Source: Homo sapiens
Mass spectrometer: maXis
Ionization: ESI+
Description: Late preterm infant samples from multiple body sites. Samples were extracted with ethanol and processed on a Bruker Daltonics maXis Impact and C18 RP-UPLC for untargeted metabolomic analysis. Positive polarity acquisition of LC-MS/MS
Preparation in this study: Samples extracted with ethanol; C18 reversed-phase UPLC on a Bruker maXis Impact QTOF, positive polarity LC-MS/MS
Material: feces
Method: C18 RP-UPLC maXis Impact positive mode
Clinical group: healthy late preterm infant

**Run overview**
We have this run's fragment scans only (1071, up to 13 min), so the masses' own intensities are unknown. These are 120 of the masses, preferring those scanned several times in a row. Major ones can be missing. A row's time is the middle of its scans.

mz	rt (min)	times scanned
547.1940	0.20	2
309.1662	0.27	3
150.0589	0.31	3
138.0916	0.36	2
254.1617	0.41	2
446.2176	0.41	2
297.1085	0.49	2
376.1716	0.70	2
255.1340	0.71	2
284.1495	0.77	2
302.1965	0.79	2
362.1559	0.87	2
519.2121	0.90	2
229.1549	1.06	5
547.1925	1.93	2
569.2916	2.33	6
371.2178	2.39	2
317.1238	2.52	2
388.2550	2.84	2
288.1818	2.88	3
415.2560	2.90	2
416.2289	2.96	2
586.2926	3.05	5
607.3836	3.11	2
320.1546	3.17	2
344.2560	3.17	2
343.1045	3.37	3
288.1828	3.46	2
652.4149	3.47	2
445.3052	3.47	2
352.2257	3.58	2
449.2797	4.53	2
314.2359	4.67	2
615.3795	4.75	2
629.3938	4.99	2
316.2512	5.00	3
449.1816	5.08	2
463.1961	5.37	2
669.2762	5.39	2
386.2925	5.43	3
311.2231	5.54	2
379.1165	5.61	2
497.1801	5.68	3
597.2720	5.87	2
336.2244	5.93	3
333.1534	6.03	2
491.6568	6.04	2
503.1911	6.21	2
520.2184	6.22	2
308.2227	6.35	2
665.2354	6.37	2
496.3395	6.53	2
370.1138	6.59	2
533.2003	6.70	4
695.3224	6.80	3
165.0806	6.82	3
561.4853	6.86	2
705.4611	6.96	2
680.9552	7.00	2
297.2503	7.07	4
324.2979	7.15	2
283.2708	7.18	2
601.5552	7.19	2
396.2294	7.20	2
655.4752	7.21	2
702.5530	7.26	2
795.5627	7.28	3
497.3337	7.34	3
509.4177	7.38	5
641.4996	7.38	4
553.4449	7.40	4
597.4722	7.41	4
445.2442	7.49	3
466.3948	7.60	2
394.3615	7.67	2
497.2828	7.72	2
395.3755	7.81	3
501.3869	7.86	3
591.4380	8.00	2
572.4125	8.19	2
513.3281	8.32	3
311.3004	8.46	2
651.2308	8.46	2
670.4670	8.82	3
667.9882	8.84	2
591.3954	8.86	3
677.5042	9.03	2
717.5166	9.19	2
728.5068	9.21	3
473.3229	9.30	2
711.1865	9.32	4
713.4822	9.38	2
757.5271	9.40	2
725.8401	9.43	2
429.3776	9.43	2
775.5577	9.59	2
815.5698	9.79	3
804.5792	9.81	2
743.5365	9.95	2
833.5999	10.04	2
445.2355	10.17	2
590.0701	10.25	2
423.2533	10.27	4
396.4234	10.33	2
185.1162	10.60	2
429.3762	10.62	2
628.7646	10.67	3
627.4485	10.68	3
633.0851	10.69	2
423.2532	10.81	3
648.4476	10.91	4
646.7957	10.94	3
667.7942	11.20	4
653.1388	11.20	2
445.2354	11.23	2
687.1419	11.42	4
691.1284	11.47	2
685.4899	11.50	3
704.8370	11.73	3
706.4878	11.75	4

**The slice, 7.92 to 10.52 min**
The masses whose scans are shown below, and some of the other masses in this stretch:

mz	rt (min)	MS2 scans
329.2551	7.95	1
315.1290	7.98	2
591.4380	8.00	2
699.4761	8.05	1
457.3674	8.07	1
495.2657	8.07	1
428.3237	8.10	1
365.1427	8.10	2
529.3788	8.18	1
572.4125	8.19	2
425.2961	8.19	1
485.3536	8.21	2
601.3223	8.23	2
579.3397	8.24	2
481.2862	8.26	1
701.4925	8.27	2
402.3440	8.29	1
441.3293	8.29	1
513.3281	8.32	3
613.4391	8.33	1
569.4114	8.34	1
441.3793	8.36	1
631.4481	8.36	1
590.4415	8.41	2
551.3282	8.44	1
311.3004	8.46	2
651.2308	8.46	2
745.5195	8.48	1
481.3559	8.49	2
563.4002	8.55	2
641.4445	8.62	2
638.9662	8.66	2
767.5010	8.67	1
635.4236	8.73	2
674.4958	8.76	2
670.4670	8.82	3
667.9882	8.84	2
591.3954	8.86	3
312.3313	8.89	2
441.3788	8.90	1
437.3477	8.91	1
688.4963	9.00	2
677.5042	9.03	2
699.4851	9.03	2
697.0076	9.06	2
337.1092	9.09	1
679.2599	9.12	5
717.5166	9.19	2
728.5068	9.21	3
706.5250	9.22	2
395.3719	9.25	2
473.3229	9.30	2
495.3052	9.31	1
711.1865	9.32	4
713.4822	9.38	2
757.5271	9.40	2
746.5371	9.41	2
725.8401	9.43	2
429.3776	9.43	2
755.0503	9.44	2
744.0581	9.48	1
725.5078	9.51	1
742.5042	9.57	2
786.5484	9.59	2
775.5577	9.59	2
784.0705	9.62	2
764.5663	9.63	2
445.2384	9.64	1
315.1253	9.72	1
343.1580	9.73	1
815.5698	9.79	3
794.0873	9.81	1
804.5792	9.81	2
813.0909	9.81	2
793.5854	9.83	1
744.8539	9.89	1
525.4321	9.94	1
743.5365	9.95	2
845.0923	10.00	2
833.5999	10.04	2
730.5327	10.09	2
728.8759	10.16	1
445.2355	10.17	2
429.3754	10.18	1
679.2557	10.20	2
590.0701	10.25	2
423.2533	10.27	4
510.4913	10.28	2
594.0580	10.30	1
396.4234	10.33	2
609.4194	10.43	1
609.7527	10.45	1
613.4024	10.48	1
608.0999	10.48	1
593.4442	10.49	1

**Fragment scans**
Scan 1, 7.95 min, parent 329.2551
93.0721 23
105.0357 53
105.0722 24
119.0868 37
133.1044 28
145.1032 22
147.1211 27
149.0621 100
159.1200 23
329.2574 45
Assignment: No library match. Formula: undetermined.

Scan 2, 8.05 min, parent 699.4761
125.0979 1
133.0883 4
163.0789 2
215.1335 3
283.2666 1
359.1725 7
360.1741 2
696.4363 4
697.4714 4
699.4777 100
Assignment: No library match. Formula: undetermined. Fragments with one fitting formula: 125.0979 C8H13O+.

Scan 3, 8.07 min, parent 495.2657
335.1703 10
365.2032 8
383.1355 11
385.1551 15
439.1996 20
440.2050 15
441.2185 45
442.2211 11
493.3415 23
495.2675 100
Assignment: Best ion formula, uncertain: C30H40O4P+. A better scan would help confirm this. (p = 0.78).
Annotated peaks:
- 495.2675: C30H40O4P+ precursor
- 441.2185: C26H34O4P+ (loss of C4H6)
- 439.1996: C26H32O4P+ (loss of C4H8)
- 385.1551: C22H26O4P+
Ranked candidates for C30H39O4P [M+H]+:
- tris(4-tert-butylphenyl) phosphate, CC(C)(C)c1ccc(OP(=O)(Oc2ccc(C(C)(C)C)cc2)Oc2ccc(C(C)(C)C)cc2)cc1 0.25
- tris[4-(2-methylpropyl)phenyl] phosphate, CC(C)Cc1ccc(OP(=O)(Oc2ccc(CC(C)C)cc2)Oc2ccc(CC(C)C)cc2)cc1 0.09
- Tris(tert-butylphenyl) phosphate, CC(C)(C)c1ccccc1OP(=O)(Oc1ccccc1C(C)(C)C)Oc1ccccc1C(C)(C)C 0.04
- not listed 0.62

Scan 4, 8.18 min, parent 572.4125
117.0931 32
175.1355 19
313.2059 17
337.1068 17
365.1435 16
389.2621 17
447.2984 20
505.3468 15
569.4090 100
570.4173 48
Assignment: Best ion formula, uncertain: C31H58NO8+. The call may need more than this one scan. Much of the strong signal is not assigned to this ion.

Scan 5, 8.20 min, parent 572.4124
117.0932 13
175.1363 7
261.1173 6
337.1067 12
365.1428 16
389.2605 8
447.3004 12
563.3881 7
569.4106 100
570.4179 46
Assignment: Best ion formula, uncertain: C31H58NO8+. The call may need more than this one scan. Much of the strong signal is not assigned to this ion.

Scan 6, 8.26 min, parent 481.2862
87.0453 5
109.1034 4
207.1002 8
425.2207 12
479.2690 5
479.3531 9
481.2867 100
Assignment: Best ion formula, uncertain: C32H37N2O2+. A better scan would help confirm this.

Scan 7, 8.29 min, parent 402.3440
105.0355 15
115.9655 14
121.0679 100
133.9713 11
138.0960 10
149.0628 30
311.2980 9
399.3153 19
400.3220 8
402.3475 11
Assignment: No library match. Formula candidates: C23H48NO2S+, score 0.25.

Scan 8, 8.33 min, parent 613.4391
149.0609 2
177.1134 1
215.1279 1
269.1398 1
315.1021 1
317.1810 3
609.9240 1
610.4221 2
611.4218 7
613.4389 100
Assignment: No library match. Formula: undetermined.

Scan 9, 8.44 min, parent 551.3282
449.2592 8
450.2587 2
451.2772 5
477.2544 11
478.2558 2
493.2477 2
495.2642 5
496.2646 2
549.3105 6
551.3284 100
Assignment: Ion C33H44FN2O4+, likely [M+H]+ of C33H43FN2O4; structure open. A better scan would help confirm this. (p = 0.71).
Annotated peaks:
- 551.3284: C33H44FN2O4+ precursor
- 495.2642: C29H36FN2O4+ (loss of C4H8)
- 493.2477: C29H34FN2O4+ (loss of C4H10)
- 477.2544: C29H34FN2O3+ (loss of C4H10O)
- 450.2587: C32H33FN+
Ranked candidates for C33H43FN2O4 [M+H]+:
- Cc1nc2c(cc(C3CCC(C)(C)CC3)n2C)c(-c2cc(F)c3c(c2C)CCCO3)c1C(OC(C)(C)C)C(=O)O 0.27
- not listed 0.73

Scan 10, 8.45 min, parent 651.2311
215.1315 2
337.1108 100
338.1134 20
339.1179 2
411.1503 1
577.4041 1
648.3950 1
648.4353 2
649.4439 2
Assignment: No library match. Formula candidates: C31H39O15+, score 0.43.

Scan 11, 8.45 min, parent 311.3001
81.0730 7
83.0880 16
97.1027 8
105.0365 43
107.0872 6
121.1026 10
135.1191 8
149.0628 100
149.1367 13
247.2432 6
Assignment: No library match. Formula: undetermined. Fragments with one fitting formula: 107.0872 C8H11+, 97.1027 C7H13+.

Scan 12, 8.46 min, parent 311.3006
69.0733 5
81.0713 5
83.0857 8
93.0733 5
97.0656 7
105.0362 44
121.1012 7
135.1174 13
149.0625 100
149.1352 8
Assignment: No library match. Formula: undetermined. Fragments with one fitting formula: 83.0857 C6H11+, 81.0713 C6H9+.

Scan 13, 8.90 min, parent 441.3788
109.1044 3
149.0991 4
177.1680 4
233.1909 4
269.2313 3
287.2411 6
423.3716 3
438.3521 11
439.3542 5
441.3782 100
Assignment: Best ion formula, uncertain: C30H49O2+. A better scan would help confirm this.

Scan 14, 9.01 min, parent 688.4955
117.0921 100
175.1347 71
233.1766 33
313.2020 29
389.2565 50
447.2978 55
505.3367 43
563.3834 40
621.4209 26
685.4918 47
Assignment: Best ion formula, uncertain: C37H70NO10+. This ion alone may not settle the call. (p = 0.62).
Annotated peaks:
- 563.3834: C29H55O10+
- 505.3367: C26H49O9+
- 447.2978: C23H43O8+
- 389.2565: C20H37O7+
- 313.2020: C17H29O5+
- 233.1766: C12H25O4+
- 175.1347: C9H19O3+
- 117.0921: C6H13O2+

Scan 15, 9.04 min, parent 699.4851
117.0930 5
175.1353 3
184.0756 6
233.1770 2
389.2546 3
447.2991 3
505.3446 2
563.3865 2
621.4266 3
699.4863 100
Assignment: Tentatively the lipid PC 30:4 (C38H68NO8P, [M+H]+). What was isolated is the M+1 isotope of that ion. (p = 0.56)

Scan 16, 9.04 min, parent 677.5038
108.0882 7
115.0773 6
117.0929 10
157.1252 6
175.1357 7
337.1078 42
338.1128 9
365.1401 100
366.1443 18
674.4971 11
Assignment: Best ion formula, uncertain: C37H70N2NaO7+. A better scan would help confirm this.

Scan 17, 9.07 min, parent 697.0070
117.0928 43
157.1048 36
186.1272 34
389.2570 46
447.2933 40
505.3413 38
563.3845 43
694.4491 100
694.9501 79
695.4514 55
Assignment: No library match. Formula: undetermined. Fragments with one fitting formula: 117.0928 C6H13O2+.

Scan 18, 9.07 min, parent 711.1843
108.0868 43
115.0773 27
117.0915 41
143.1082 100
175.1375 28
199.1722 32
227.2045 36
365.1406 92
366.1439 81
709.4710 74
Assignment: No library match. Formula: undetermined.

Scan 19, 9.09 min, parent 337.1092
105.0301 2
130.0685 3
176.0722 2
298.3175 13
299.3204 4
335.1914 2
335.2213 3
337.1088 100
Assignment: Best ion formula, uncertain: C18H18NaO5+. A better scan would help confirm this.

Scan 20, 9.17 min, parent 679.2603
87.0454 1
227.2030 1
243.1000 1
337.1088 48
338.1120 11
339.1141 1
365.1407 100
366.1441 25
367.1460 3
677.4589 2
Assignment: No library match. Formula candidates: C33H43O15+, score 0.50; C31H44NaO15+, score 0.10.

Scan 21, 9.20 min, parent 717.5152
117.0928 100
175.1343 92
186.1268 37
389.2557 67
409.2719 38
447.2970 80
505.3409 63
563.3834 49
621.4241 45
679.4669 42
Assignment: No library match. Formula: undetermined. Fragments with one fitting formula: 117.0928 C6H13O2+.

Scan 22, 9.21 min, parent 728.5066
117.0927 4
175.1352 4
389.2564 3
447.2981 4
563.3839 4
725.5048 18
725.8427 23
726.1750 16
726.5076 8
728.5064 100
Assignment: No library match. Formula: undetermined. Fragments with one fitting formula: 117.0927 C6H13O2+.

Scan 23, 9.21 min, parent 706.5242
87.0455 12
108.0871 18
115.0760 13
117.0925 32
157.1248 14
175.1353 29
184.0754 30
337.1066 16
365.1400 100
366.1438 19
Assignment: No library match. Formula: undetermined. Fragments with one fitting formula: 117.0925 C6H13O2+, 87.0455 C4H7O2+.

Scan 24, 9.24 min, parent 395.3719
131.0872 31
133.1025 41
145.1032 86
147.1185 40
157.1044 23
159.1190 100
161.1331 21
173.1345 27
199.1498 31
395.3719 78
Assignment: Ion C29H47+, likely [M+H-2H2O]+ of C29H50O2; structure open. (p = 0.90). Class: Steroids and steroid derivatives.
Annotated peaks:
- 395.3719: C29H47+ precursor
- 199.1498: C15H19+
- 173.1345: C13H17+
- 161.1331: C12H17+
- 147.1185: C11H15+
- 133.1025: C10H13+
- 131.0872: C10H11+

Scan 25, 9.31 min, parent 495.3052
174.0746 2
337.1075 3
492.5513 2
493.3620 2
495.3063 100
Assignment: The ion is C29H45NaO3P+. This ion alone may not settle the call.

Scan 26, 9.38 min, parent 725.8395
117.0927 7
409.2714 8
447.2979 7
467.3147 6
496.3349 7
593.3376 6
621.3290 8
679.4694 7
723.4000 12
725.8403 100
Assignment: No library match. Formula: undetermined. Fragments with one fitting formula: 117.0927 C6H13O2+.

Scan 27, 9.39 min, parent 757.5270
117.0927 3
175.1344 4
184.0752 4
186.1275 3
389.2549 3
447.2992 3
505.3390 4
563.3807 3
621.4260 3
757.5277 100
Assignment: Best ion formula, uncertain: C42H75N2NaO6P+. This ion alone may not settle the call. (p = 0.88).
Annotated peaks:
- 757.5277: C42H75N2NaO6P+ precursor
- 117.0927: C6H13O2+

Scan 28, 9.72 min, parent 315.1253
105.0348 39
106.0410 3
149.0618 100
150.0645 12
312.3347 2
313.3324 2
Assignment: Best ion formula, uncertain: C18H19O5+. Much of the strong signal is not assigned to this ion.

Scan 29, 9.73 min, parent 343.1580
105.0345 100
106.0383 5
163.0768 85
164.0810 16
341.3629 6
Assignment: Tentatively Di(propylene glycol) dibenzoate, CC(COCC(C)OC(=O)c1ccccc1)OC(=O)c1ccccc1 or a related isomer (C20H22O5, [M+H]+). A better scan would help confirm this. (p = 0.66).
Annotated peaks:
- 163.0768: C10H11O2+
- 105.0345: C7H5O+
Ranked candidates for C20H22O5 [M+H]+:
- Di(propylene glycol) dibenzoate, CC(COCC(C)OC(=O)c1ccccc1)OC(=O)c1ccccc1 0.40
- 2-(2-benzoyloxypropoxy)propyl benzoate, CC(COC(=O)c1ccccc1)OCC(C)OC(=O)c1ccccc1 0.21
- 3-(3-benzoyloxypropoxy)propyl benzoate, O=C(OCCCOCCCOC(=O)c1ccccc1)c1ccccc1 0.10
- 3-(2-benzoyloxypropoxy)propyl benzoate, CC(COCCCOC(=O)c1ccccc1)OC(=O)c1ccccc1 0.04
- not listed 0.25

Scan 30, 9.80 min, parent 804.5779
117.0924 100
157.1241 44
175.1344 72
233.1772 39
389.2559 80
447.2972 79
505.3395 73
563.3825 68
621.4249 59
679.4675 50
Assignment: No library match. Formula: undetermined. Fragments with one fitting formula: 157.1241 C9H17O2+.

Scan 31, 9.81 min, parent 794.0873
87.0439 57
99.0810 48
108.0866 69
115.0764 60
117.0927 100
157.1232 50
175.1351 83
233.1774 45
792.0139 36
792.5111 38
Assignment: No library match. Formula: undetermined. Fragments with one fitting formula: 117.0927 C6H13O2+, 87.0439 C4H7O2+.

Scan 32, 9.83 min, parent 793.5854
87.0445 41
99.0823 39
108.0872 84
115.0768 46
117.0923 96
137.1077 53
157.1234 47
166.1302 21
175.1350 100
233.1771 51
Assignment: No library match. Formula: undetermined. Fragments with one fitting formula: 99.0823 C6H11O+, 87.0445 C4H7O2+.

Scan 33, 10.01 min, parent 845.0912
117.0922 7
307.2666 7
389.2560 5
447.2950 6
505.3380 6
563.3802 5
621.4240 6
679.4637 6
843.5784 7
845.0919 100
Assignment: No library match. Formula: undetermined.

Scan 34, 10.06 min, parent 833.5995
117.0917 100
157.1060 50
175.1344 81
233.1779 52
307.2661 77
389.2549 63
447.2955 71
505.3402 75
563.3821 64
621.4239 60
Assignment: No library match. Formula: undetermined.

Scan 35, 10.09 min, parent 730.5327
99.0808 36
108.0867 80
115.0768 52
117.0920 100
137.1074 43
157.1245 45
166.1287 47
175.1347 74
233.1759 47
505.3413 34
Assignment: Best ion formula, uncertain: C40H77NO8P+. A better scan would help confirm this. (p = 0.51).
Annotated peaks:
- 233.1759: C12H25O4+
- 175.1347: C9H19O3+
- 117.0920: C6H13O2+
- 115.0768: C6H11O2+
- 99.0808: C6H11O+

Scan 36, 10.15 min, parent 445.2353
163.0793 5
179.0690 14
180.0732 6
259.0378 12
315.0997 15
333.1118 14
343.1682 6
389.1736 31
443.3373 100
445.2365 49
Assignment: Best ion formula, uncertain: C20H39NaO7P+. This ion alone may not settle the call.

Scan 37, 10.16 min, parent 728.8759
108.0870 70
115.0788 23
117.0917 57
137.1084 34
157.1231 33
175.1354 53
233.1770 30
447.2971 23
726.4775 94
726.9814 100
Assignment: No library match. Formula: undetermined. Fragments with one fitting formula: 137.1084 C8H13N2+.

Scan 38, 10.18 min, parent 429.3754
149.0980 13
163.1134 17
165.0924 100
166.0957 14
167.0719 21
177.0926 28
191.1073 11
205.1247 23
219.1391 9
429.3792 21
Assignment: Best ion formula, uncertain: C29H49O2+. (p = 0.58).
Annotated peaks:
- 219.1391: C14H19O2+
- 205.1247: C13H17O2+
- 191.1073: C12H15O2+
- 177.0926: C11H13O2+
- 165.0924: C10H13O2+
- 163.1134: C11H15O+
- 149.0980: C10H13O+

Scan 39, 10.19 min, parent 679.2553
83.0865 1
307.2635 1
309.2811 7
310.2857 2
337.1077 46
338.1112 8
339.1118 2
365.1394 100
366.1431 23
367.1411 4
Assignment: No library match. Formula candidates: C40H39O10+, score 0.21.

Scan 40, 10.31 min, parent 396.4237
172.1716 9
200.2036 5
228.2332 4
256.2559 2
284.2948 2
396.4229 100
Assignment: Best ion formula, uncertain: C26H54NO+. (p = 0.63).
Annotated peaks:
- 396.4229: C26H54NO+ precursor
- 284.2948: C18H38NO+
- 228.2332: C14H30NO+
- 172.1716: C10H22NO+
Ranked candidates for C26H53NO [M+H]+:
- N-hexadecyldecanamide, CCCCCCCCCCCCCCCCNC(=O)CCCCCCCCC 0.11
- N-octyloctadecanamide, CCCCCCCCCCCCCCCCCC(=O)NCCCCCCCC 0.05
- not listed 0.84

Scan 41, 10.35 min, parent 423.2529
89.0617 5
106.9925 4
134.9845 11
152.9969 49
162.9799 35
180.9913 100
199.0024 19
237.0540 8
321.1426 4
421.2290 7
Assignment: Ion C20H40O7P+, likely [M+H]+ of C20H39O7P; structure open. A better scan would help confirm this. (p = 0.86).
Annotated peaks:
- 237.0540: C8H14O6P+
- 180.9913: C4H6O6P+
- 162.9799: C4H4O5P+
- 134.9845: C3H4O4P+
Ranked candidates for C20H39O7P [M+H]+:
- dibutyl 2-dibutoxyphosphorylbutanedioate, CCCCOC(=O)CC(C(=O)OCCCC)P(=O)(OCCCC)OCCCC 0.30
- (1,4-dioctoxy-1,4-dioxobutan-2-yl)phosphonic acid, CCCCCCCCOC(=O)CC(C(=O)OCCCCCCCC)P(=O)(O)O 0.11
- not listed 0.59

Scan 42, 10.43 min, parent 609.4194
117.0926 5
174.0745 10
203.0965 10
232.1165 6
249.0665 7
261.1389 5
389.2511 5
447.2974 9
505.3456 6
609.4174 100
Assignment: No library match. Formula: undetermined. Fragments with one fitting formula: 117.0926 C6H13O2+.

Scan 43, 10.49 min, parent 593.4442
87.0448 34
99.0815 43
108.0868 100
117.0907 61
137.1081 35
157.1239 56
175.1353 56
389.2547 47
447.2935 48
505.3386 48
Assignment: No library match. Formula: undetermined. Fragments with one fitting formula: 157.1239 C9H17O2+, 137.1081 C8H13N2+, 87.0448 C4H7O2+.

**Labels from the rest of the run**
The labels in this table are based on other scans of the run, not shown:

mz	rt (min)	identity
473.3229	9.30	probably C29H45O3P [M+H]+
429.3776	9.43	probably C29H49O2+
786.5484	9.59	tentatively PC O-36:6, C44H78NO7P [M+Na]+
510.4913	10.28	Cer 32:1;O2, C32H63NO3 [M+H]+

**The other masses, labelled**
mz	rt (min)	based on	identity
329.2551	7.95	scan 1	unassigned
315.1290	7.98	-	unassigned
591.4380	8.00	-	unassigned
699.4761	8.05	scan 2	unassigned
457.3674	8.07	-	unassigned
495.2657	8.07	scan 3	tentatively C30H40O4P+
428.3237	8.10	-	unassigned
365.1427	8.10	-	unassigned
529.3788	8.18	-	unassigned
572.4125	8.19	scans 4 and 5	tentatively C31H58NO8+ (the spectrum may be mixed)
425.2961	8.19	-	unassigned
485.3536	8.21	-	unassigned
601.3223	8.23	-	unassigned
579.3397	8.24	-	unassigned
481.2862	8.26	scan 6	tentatively C32H37N2O2+
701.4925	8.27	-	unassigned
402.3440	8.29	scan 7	unassigned
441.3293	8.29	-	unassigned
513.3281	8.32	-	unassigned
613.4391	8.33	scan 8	unassigned
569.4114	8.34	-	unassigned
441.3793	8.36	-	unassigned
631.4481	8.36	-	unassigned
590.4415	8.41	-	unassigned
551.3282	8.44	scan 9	probably C33H43FN2O4 [M+H]+
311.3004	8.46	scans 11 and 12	unassigned
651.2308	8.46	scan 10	unassigned
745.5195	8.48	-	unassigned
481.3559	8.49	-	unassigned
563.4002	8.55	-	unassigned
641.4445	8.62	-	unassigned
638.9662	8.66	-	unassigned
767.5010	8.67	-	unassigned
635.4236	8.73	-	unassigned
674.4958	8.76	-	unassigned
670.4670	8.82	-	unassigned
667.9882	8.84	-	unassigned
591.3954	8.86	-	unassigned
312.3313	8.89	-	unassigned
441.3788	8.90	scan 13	tentatively C30H49O2+
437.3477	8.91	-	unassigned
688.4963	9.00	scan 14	tentatively C37H70NO10+
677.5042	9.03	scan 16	tentatively C37H70N2NaO7+
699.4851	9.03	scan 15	perhaps an isotope peak of C38H69NO8P+
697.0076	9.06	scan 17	unassigned
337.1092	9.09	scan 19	tentatively C18H18NaO5+
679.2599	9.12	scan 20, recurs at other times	unassigned (perhaps background, or a peak's tail)
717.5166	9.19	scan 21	unassigned
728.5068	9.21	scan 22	unassigned
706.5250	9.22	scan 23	unassigned
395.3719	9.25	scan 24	probably C29H50O2 [M+H-2H2O]+
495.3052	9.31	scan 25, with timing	probably [M+Na]+ of the molecule that gives 473.3229 (C29H45O3P)
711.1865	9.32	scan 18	unassigned
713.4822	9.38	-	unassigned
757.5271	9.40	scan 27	tentatively C42H75N2NaO6P+
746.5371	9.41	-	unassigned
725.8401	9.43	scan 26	unassigned
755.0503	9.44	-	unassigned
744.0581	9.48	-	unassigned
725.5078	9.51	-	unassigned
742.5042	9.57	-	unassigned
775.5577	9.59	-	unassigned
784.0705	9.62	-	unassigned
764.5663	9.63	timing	probably [M+H]+ of the molecule that gives 786.5484 (tentatively PC O-36:6)
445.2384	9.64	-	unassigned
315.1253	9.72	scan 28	tentatively C18H19O5+ (the spectrum may be mixed)
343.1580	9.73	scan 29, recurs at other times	tentatively Di(propylene glycol) dibenzoate or an isomer, C20H22O5 [M+H]+, usually a lab contaminant (perhaps background, or a peak's tail)
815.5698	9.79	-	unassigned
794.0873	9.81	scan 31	unassigned
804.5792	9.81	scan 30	unassigned
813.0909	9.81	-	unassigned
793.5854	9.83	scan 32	unassigned
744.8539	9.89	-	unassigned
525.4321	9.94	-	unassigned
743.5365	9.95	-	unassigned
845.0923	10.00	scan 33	unassigned
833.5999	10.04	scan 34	unassigned
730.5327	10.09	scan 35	tentatively C40H77NO8P+
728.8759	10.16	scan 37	unassigned
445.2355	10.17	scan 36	tentatively C20H39NaO7P+
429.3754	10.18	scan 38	tentatively C29H49O2+
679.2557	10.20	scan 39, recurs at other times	unassigned (perhaps background, or a peak's tail)
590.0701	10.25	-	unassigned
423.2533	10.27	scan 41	probably C20H39O7P [M+H]+
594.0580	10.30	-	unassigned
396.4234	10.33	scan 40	tentatively C26H54NO+
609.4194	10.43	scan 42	unassigned
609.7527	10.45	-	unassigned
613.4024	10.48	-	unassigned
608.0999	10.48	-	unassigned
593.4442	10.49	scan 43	unassigned

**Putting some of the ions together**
- At 9.30 min, 2 masses probably come from one molecule, C29H45O3P: 473.3229 [M+H]+ and 495.3052 [M+Na]+.
- At 9.59 min, 2 masses probably come from one molecule, tentatively PC O-36:6 (C44H78NO7P): 786.5484 [M+Na]+ and 764.5663 [M+H]+.